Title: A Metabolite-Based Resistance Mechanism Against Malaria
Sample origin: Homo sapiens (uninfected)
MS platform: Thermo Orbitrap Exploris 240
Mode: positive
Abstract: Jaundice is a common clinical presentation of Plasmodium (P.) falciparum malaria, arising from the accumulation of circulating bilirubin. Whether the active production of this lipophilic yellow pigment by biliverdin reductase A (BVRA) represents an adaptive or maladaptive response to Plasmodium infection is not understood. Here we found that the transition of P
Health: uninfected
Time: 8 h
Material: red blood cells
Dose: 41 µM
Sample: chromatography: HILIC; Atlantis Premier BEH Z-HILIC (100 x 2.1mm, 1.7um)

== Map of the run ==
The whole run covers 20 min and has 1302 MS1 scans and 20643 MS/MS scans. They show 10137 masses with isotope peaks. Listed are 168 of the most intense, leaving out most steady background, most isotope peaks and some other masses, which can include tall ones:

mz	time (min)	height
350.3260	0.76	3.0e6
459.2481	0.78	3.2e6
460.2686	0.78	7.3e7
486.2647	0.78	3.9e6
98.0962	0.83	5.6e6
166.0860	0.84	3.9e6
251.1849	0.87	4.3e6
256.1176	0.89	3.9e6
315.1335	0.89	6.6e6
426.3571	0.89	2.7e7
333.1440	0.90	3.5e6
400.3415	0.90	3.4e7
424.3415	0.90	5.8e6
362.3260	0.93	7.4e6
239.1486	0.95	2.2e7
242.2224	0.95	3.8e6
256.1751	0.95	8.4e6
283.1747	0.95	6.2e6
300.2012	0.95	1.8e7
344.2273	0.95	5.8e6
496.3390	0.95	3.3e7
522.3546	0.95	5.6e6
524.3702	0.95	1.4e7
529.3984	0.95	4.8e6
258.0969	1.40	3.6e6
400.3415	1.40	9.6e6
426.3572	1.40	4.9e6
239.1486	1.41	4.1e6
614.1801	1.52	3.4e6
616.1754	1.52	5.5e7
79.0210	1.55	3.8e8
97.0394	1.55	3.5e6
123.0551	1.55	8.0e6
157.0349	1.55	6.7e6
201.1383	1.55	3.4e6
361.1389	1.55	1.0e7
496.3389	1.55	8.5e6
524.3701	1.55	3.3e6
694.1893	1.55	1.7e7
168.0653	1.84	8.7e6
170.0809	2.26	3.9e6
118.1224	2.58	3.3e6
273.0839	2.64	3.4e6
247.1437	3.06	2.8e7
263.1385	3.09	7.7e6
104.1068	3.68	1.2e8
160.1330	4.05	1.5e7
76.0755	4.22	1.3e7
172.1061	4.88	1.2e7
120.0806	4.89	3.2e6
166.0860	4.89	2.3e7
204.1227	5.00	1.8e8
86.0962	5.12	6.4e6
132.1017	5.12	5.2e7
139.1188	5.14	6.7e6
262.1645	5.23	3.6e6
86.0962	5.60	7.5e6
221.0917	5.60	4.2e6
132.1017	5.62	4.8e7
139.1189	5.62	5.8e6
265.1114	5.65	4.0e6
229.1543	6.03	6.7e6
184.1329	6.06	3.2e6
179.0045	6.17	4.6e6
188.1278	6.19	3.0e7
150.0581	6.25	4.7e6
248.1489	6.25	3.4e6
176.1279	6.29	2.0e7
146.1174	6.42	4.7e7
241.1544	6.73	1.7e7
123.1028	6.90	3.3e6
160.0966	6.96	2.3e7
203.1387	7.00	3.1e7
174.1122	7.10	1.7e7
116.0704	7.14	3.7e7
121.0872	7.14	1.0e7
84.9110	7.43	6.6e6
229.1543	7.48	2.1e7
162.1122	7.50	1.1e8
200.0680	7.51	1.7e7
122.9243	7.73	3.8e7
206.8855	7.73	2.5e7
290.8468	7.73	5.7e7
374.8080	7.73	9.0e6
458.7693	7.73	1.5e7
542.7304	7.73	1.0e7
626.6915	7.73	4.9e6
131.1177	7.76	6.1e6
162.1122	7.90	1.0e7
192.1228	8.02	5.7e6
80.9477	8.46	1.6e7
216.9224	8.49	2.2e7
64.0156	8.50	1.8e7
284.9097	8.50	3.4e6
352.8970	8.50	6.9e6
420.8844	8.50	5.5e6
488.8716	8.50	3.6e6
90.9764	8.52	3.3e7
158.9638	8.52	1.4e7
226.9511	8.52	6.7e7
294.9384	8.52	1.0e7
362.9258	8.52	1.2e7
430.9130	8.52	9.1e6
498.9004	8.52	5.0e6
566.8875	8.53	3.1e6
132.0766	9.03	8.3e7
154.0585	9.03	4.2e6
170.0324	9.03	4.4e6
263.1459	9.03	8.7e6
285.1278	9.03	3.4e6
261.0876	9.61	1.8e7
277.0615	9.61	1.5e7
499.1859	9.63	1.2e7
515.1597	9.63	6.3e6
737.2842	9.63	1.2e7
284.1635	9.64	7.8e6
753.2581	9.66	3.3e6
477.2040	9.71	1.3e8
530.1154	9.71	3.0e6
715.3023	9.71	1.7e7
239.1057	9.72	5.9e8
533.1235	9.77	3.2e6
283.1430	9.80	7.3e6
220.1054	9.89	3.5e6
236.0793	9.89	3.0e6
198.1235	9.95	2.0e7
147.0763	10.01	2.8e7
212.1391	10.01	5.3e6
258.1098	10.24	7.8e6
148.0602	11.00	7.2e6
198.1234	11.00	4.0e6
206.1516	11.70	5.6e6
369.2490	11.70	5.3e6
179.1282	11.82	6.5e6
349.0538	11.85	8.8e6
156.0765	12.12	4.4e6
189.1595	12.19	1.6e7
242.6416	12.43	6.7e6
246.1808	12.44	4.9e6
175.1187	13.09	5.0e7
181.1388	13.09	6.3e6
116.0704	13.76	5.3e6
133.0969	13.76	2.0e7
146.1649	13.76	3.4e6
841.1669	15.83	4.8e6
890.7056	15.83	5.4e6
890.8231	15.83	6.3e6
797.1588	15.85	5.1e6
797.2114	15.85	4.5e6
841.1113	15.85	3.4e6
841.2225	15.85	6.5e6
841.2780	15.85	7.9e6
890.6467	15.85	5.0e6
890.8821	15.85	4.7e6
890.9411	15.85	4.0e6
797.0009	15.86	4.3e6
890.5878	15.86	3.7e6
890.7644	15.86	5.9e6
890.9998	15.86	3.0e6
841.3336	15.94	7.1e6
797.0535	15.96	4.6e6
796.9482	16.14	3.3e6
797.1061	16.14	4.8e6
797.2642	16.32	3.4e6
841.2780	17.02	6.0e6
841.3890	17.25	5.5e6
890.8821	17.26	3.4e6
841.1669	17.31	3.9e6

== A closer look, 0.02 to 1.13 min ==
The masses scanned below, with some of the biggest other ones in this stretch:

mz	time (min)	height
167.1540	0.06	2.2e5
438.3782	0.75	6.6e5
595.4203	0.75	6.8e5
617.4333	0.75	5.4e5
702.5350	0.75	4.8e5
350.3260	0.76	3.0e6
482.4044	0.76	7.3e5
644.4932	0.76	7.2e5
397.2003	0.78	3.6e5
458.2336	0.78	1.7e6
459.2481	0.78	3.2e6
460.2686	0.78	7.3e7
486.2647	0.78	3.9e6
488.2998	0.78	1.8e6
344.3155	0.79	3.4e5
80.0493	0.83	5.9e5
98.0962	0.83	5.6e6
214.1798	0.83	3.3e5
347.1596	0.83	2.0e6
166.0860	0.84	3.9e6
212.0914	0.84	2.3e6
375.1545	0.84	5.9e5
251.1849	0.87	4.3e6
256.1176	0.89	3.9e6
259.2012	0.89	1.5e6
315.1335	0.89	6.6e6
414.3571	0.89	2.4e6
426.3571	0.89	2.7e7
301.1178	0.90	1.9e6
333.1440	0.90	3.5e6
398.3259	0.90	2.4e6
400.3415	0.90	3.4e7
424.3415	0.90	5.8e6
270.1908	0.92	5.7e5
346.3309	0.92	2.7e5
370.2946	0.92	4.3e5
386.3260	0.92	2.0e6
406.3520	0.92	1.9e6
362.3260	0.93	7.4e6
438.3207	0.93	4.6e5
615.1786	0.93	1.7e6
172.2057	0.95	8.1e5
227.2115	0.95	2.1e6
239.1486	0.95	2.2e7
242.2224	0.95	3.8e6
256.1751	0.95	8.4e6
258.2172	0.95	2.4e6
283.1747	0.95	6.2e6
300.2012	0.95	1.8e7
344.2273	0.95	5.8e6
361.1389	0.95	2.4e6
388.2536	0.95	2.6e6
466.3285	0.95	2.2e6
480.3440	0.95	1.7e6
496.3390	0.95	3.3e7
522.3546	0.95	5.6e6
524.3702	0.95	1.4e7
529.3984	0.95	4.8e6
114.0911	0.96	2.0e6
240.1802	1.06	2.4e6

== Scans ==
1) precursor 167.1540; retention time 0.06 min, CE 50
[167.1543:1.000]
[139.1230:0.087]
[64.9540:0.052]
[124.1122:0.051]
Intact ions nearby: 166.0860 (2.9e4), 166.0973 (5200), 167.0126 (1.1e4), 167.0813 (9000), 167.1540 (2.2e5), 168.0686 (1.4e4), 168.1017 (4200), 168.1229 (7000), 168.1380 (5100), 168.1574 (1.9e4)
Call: Composition C10H19N2+; not identified further.
Annotated peaks:
  m/z 167.1543 C10H19N2+ (precursor)
  m/z 139.1230 C8H15N2+ (loss of C2H4)
  m/z 124.1122 C8H14N+ (loss of C2H5N)

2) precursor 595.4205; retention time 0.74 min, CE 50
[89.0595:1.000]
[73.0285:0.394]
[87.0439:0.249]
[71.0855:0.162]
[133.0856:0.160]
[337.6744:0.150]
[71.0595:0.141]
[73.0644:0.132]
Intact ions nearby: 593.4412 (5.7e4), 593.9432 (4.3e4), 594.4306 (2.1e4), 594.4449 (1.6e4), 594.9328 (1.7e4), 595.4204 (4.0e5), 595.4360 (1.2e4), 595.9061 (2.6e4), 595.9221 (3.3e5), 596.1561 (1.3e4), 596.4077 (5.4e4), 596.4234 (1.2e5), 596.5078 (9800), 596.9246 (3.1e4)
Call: Reads as multiply charged ion. This ion alone may not settle the call.

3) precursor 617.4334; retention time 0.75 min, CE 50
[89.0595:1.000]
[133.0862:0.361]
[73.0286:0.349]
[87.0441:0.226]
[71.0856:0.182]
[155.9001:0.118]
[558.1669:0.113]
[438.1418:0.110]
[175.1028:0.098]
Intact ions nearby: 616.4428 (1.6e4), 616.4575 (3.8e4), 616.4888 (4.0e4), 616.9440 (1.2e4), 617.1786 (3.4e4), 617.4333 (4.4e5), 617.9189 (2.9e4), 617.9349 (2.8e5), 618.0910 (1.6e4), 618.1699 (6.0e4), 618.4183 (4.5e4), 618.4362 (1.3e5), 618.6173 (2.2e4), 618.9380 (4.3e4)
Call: By mass alone: 133.0862 C6H13O3+, 89.0595 C4H9O2+, 87.0441 C4H7O2+, 73.0286 C3H5O2+, 71.0856 C5H11+.

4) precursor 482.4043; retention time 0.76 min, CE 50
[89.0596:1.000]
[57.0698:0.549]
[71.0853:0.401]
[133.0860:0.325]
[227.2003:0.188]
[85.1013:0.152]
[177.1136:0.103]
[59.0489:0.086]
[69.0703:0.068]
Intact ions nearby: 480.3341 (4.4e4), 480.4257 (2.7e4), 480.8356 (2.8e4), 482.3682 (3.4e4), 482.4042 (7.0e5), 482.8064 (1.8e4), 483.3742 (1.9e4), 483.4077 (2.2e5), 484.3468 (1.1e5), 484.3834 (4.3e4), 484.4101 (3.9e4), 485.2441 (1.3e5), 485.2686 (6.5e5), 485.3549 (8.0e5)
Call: C25H56NO7+; most likely C25H52O7 as [M+NH4]+. No structure assigned.
Annotated peaks:
  m/z 227.2003 C14H27O2+
  m/z 85.1013 C6H13+
  m/z 71.0853 C5H11+
  m/z 69.0703 C5H9+
  m/z 59.0489 C3H7O+
  m/z 57.0698 C4H9+

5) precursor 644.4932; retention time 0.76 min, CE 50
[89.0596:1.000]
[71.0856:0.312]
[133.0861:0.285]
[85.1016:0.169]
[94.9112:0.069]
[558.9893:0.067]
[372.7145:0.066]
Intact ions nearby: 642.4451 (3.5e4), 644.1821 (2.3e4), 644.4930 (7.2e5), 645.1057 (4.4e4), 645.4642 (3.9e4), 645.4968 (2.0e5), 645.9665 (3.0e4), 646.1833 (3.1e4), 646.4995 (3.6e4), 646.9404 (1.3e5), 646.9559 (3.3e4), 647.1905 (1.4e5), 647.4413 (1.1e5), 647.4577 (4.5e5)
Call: C32H70NO11+; most likely C32H66O11 as [M+NH4]+. No structure assigned.
Chance of each structure for C32H66O11 [M+NH4]+:
  CCCCCCCCCCCCOCCOCCOCCOCCOCCOCCOCCOCCOCCOCCO: 0.53
  other: 0.47
Annotated peaks:
  m/z 133.0861 C6H13O3+
  m/z 89.0596 C4H9O2+
  m/z 85.1016 C6H13+
  m/z 71.0856 C5H11+

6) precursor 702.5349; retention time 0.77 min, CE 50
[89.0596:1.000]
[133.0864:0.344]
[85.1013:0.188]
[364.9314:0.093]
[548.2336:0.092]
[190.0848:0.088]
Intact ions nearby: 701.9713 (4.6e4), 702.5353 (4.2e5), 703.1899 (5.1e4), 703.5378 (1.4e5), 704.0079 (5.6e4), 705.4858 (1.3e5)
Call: C35H76NO12+; most likely C35H72O12 as [M+NH4]+. No structure assigned. This scan alone may not settle the call.
Chance of each structure for C35H72O12 [M+NH4]+:
  CCCCCCCCCCCCCOCCOCCOCCOCCOCCOCCOCCOCCOCCOCCOCCO: 0.34
  CC(C)CCCCCCCCCCOCCOCCOCCOCCOCCOCCOCCOCCOCCOCCOCCO: 0.03
  other: 0.63
Annotated peaks:
  m/z 133.0864 C6H13O3+
  m/z 89.0596 C4H9O2+
  m/z 85.1013 C6H13+

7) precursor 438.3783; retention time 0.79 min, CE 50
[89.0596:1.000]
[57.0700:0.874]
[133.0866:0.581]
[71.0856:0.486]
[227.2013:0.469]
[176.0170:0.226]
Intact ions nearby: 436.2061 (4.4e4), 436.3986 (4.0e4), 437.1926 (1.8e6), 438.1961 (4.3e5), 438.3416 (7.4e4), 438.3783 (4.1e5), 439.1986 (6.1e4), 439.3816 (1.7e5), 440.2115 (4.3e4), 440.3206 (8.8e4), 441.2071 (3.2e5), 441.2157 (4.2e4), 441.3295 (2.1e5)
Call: C23H52NO6+; most likely C23H48O6 as [M+NH4]+. No structure assigned.
Chance of each structure for C23H48O6 [M+NH4]+:
  2-[2-[2-[2-(2-tridecoxyethoxy)ethoxy]ethoxy]ethoxy]ethanol, CCCCCCCCCCCCCOCCOCCOCCOCCOCCO: 0.28
  other: 0.72
Annotated peaks:
  m/z 227.2013 C14H27O2+
  m/z 71.0856 C5H11+
  m/z 57.0700 C4H9+

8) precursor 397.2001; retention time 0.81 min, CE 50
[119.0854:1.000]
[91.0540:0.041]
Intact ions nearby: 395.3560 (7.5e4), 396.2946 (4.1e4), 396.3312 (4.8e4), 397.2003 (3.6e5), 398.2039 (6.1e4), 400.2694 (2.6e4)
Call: Composition C24H29O5+; not identified further.
Chance of each structure for C24H30O6 [M+H-H2O]+:
  Dimethyldibenzylidene sorbitol, Cc1ccc(C2OC3COC(c4ccc(C)c(C)c4)OC3C(C(O)CO)O2)cc1C: 0.21
  Cc1ccc(C)c(C2OC3COC(c4cc(C)ccc4C)OC3C(C(O)CO)O2)c1: 0.07
  other: 0.72
Annotated peaks:
  m/z 119.0854 C9H11+
  m/z 91.0540 C7H7+

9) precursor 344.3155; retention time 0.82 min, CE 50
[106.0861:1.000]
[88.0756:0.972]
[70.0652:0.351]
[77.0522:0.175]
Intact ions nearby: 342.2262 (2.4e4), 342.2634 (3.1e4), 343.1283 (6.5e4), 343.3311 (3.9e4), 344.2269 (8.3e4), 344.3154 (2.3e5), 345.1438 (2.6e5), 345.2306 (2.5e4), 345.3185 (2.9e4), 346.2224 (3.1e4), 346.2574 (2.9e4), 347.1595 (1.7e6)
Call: Composition C20H42NO3+; not identified further.
Chance of each structure for C20H41NO3 [M+H]+:
  N,N-bis(2-hydroxyethyl)hexadecanamide, CCCCCCCCCCCCCCCC(=O)N(CCO)CCO: 0.22
  other: 0.78
Annotated peaks:
  m/z 106.0861 C4H12NO2+
  m/z 88.0756 C4H10NO+
  m/z 70.0652 C4H8N+

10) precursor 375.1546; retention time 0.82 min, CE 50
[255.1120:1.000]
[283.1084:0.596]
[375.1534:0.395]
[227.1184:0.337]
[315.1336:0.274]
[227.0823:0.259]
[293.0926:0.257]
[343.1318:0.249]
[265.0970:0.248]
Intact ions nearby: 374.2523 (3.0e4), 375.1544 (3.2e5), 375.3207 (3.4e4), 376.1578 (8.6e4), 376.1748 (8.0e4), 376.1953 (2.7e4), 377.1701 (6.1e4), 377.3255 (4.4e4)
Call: C19H23N2O6+; most likely C19H22N2O6 as [M+H]+. No structure assigned.
Annotated peaks:
  m/z 375.1534 C19H23N2O6+ (precursor)
  m/z 315.1336 C17H19N2O4+ (loss of C2H4O2)
  m/z 293.0926 C17H13N2O3+
  m/z 283.1084 C16H15N2O3+ (loss of C3H8O3)
  m/z 265.0970 C16H13N2O2+
  m/z 255.1120 C15H15N2O2+
  m/z 227.1184 C14H15N2O+
  m/z 227.0823 C13H11N2O2+

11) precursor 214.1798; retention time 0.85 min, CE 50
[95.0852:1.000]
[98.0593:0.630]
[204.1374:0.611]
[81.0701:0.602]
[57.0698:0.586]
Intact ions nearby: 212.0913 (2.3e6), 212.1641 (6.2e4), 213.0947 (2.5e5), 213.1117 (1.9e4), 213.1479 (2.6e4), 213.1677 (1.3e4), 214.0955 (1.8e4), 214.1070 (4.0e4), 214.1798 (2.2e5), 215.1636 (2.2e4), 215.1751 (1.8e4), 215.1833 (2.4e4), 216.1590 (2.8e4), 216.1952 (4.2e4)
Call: Composition C12H24NO2+; not identified further.
Annotated peaks:
  m/z 98.0593 C5H8NO+
  m/z 95.0852 C7H11+
  m/z 81.0701 C6H9+
  m/z 57.0698 C4H9+

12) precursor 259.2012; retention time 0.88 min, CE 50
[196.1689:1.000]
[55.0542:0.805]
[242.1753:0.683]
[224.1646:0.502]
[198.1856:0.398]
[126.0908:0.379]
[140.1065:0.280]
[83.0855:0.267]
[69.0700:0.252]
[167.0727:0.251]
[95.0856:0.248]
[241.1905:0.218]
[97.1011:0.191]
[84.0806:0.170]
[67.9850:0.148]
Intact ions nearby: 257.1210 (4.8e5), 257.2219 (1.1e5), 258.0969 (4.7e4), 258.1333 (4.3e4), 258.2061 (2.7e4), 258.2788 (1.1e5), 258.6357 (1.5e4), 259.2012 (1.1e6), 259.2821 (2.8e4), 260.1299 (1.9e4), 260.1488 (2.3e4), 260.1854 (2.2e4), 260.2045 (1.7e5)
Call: Tentatively 12-(carbamoylamino)dodecanoic acid, NC(=O)NCCCCCCCCCCCC(=O)O or a related isomer (C13H26N2O3, [M+H]+).
Annotated peaks:
  m/z 242.1753 C13H24NO3+ (loss of NH3)
  m/z 241.1905 C13H25N2O2+ (loss of H2O)
  m/z 224.1646 C13H22NO2+ (loss of H2O + NH3)
  m/z 198.1856 C12H24NO+ (loss of CH3NO2)
  m/z 196.1689 C12H22NO+ (loss of CH5NO2)
  m/z 140.1065 C8H14NO+
  m/z 126.0908 C7H12NO+
  m/z 97.1011 C7H13+
  m/z 95.0856 C7H11+
  m/z 84.0806 C5H10N+
  m/z 83.0855 C6H11+
  m/z 69.0700 C5H9+
  m/z 55.0542 C4H7+

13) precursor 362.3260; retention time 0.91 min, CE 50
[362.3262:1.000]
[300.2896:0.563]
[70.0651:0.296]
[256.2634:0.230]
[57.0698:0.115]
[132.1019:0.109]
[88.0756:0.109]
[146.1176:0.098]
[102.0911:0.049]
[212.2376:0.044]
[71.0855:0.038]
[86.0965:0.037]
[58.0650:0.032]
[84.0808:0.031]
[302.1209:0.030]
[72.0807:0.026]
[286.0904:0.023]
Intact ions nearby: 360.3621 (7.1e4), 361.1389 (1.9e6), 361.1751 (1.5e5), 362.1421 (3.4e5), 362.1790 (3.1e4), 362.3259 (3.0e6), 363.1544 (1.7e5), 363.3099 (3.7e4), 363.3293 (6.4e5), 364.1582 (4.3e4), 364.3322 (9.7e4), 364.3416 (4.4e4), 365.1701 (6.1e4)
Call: Composition C20H44NO4+; not identified further.
Annotated peaks:
  m/z 362.3262 C20H44NO4+ (precursor)
  m/z 300.2896 C18H38NO2+ (loss of C2H6O2)
  m/z 256.2634 C16H34NO+
  m/z 212.2376 C14H30N+
  m/z 146.1176 C7H16NO2+
  m/z 132.1019 C6H14NO2+
  m/z 102.0911 C5H12NO+
  m/z 88.0756 C4H10NO+
  m/z 86.0965 C5H12N+
  m/z 84.0808 C5H10N+
  m/z 72.0807 C4H10N+
  m/z 71.0855 C5H11+
  m/z 70.0651 C4H8N+
  m/z 58.0650 C3H8N+
  m/z 57.0698 C4H9+

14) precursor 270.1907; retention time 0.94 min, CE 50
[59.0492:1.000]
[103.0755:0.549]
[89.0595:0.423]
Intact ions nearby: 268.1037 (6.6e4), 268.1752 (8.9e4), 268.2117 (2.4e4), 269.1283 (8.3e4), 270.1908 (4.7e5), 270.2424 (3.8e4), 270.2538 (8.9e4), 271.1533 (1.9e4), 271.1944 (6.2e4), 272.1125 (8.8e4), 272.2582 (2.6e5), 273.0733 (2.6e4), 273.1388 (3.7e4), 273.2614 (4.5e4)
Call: [M+NH4]+ of C11H24O6: 2,5,8,11,14-Pentaoxahexadecan-16-ol, COCCOCCOCCOCCOCCO.
Chance of each structure for C11H24O6 [M+NH4]+:
  2,5,8,11,14-Pentaoxahexadecan-16-ol, COCCOCCOCCOCCOCCO: 0.91
  other: 0.09
Annotated peaks:
  m/z 103.0755 C5H11O2+
  m/z 89.0595 C4H9O2+
  m/z 59.0492 C3H7O+

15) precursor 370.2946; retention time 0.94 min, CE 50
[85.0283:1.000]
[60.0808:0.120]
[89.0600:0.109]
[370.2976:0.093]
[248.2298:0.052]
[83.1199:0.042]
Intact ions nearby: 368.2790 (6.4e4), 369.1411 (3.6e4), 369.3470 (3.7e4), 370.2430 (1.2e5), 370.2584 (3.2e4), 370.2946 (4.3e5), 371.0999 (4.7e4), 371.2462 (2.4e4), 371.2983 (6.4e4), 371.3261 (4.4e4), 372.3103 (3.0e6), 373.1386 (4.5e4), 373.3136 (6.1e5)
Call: Composition C21H40NO4+; not identified further.
Annotated peaks:
  m/z 370.2976 C21H40NO4+ (precursor)
  m/z 85.0283 C4H5O2+
  m/z 60.0808 C3H10N+

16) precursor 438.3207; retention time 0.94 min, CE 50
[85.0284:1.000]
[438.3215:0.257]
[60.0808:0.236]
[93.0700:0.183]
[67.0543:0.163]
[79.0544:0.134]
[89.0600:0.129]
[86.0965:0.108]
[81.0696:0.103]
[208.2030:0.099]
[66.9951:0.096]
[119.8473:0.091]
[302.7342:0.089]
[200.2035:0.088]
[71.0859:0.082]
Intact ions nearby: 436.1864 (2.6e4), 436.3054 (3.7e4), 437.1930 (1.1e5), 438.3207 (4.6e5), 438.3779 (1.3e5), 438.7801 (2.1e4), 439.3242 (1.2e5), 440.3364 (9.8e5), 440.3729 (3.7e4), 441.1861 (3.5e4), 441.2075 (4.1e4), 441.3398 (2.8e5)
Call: CAR 18:3;O, C25H43NO5, [M+H]+; acylcarnitine by its class-specific fragments.
Annotated peaks:
  m/z 438.3215 C25H44NO5+ (precursor)
  m/z 93.0700 C7H9+
  m/z 86.0965 C5H12N+
  m/z 85.0284 C4H5O2+
  m/z 81.0696 C6H9+
  m/z 79.0544 C6H7+
  m/z 71.0859 C5H11+
  m/z 67.0543 C5H7+
  m/z 60.0808 C3H10N+

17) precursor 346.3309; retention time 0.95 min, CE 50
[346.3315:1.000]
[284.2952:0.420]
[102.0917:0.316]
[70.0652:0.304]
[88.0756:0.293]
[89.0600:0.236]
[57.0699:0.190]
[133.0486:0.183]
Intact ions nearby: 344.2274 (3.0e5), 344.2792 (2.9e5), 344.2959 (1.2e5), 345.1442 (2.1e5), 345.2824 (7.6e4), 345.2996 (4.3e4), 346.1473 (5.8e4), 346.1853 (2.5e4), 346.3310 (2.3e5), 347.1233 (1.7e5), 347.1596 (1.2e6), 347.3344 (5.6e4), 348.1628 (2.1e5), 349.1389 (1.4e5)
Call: Composition C20H44NO3+; not identified further.
Annotated peaks:
  m/z 346.3315 C20H44NO3+ (precursor)
  m/z 284.2952 C18H38NO+ (loss of C2H6O2)
  m/z 102.0917 C5H12NO+
  m/z 88.0756 C4H10NO+
  m/z 70.0652 C4H8N+
  m/z 57.0699 C4H9+

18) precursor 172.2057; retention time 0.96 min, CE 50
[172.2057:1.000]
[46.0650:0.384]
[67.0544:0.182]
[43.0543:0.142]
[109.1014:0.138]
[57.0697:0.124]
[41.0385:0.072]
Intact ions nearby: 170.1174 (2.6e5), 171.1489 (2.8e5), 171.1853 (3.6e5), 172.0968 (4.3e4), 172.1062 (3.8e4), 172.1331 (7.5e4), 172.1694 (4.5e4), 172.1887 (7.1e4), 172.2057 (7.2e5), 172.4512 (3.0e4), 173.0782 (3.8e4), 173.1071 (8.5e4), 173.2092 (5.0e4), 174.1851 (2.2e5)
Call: C11H26N+; most likely C11H25N as [M+H]+. No structure assigned. Likely class: Organonitrogen compounds.
Chance of each structure for C11H25N [M+H]+:
  N,N-dimethylnonan-1-amine, CCCCCCCCCN(C)C: 0.10
  other: 0.90
Annotated peaks:
  m/z 172.2057 C11H26N+ (precursor)
  m/z 57.0697 C4H9+
  m/z 46.0650 C2H8N+
  m/z 43.0543 C3H7+
  m/z 41.0385 C3H5+

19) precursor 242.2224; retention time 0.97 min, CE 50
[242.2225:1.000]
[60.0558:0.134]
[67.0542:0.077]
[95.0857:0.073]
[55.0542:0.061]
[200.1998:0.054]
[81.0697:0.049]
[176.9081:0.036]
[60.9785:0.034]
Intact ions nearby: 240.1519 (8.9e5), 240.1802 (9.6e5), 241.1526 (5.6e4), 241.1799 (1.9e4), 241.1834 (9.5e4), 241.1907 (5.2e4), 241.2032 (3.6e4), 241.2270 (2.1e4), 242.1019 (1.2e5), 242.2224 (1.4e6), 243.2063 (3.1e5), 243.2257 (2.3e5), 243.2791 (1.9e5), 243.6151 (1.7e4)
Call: C13H28N3O+; most likely C13H27N3O as [M+H]+. No structure assigned.
Chance of each structure for C13H27N3O [M+H]+:
  pulchranin B, CCCCCCC(O)CC=CCCNC(=N)N: 0.11
  CC(=O)CCCCCCCCCCN=C(N)N (in silico): 0.05
  N-(diaminomethylidene)dodecanamide, CCCCCCCCCCCC(=O)N=C(N)N: 0.04
  other: 0.80
Annotated peaks:
  m/z 242.2225 C13H28N3O+ (precursor)
  m/z 200.1998 C12H26NO+ (loss of CH2N2)
  m/z 95.0857 C7H11+
  m/z 81.0697 C6H9+
  m/z 67.0542 C5H7+
  m/z 55.0542 C4H7+

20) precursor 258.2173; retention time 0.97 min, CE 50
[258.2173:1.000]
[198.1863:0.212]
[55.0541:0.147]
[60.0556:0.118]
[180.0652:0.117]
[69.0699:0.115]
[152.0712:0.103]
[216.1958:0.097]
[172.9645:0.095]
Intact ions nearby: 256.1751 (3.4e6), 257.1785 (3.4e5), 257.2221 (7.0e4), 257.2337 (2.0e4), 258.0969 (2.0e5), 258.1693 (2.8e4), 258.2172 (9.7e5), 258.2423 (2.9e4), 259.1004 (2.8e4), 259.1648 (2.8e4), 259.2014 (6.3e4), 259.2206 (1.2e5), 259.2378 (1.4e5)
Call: Tentative composition C13H28N3O2+.

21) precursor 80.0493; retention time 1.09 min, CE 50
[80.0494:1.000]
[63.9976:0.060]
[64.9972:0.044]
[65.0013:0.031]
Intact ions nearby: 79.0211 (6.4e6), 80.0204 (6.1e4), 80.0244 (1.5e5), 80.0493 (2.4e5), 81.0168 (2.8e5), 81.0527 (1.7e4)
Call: Tentative composition C5H6N+. This scan alone may not settle the call.

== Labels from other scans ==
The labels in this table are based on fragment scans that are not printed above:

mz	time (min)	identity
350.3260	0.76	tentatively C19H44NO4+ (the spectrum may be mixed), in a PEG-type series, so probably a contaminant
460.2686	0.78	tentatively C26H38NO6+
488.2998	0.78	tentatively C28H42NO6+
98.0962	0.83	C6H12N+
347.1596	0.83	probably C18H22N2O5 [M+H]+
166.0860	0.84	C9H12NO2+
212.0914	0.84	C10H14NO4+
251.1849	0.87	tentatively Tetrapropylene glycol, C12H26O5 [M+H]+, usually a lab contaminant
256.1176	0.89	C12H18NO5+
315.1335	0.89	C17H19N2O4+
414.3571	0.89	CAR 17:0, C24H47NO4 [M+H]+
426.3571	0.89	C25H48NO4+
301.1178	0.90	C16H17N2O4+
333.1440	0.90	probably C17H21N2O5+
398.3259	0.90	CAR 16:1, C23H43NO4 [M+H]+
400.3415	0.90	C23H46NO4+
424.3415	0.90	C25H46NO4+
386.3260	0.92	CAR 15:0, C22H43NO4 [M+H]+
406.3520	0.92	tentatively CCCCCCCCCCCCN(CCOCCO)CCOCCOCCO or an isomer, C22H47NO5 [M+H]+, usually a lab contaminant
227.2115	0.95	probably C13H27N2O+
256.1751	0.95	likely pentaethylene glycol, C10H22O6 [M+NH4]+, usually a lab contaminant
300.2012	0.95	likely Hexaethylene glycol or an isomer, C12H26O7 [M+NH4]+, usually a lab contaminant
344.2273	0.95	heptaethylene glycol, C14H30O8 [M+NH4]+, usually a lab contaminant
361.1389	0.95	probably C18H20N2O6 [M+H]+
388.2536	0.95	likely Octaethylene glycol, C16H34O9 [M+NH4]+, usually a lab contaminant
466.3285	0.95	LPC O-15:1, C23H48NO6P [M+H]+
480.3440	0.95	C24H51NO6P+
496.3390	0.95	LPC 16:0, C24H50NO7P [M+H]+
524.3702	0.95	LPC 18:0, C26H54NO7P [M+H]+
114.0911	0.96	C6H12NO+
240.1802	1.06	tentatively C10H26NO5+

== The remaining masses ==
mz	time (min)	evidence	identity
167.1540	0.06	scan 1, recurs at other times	C10H19N2+ (perhaps background, or a peak's tail)
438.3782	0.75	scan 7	probably C23H48O6 [M+NH4]+, in a PEG-type series, so probably a contaminant
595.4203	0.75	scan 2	probably a multiply charged ion, in a PEG-type series, so probably a contaminant
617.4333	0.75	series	probably an ethoxylated polymer, one of a series 44.026 Da apart in neutral mass
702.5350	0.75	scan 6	probably C35H72O12 [M+NH4]+
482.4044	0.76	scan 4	probably C25H52O7 [M+NH4]+, in a PEG-type series, so probably a contaminant
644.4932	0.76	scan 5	probably C32H66O11 [M+NH4]+, in a PEG-type series, so probably a contaminant
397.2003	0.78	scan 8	C24H29O5+
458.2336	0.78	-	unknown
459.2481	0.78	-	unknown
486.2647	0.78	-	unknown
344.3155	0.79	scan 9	C20H42NO3+
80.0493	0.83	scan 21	tentatively C5H6N+
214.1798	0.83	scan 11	C12H24NO2+
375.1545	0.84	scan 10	probably C19H22N2O6 [M+H]+
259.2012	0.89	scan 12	tentatively 12-(carbamoylamino)dodecanoic acid or an isomer, C13H26N2O3 [M+H]+
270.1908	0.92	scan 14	2,5,8,11,14-Pentaoxahexadecan-16-ol, C11H24O6 [M+NH4]+, usually a lab contaminant
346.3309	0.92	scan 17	C20H44NO3+
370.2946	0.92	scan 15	C21H40NO4+
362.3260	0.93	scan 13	C20H44NO4+
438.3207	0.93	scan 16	CAR 18:3;O, C25H43NO5 [M+H]+
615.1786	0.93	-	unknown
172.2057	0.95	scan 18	probably C11H25N [M+H]+
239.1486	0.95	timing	probably [M+H]+ of the molecule that gives 256.1751 (likely pentaethylene glycol), usually a lab contaminant
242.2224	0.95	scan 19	probably C13H27N3O [M+H]+
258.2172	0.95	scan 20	tentatively C13H28N3O2+
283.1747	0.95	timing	probably [M+H]+ of the molecule that gives 300.2012 (likely Hexaethylene glycol or an isomer), usually a lab contaminant
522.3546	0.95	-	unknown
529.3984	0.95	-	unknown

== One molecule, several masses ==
- At 0.95 min, 2 masses probably come from one molecule, likely Hexaethylene glycol or an isomer (C12H26O7), usually a lab contaminant: 300.2012 [M+NH4]+ and 283.1747 [M+H]+.
- At 0.95 min, 2 masses probably come from one molecule, likely pentaethylene glycol (C10H22O6), usually a lab contaminant: 256.1751 [M+NH4]+ and 239.1486 [M+H]+.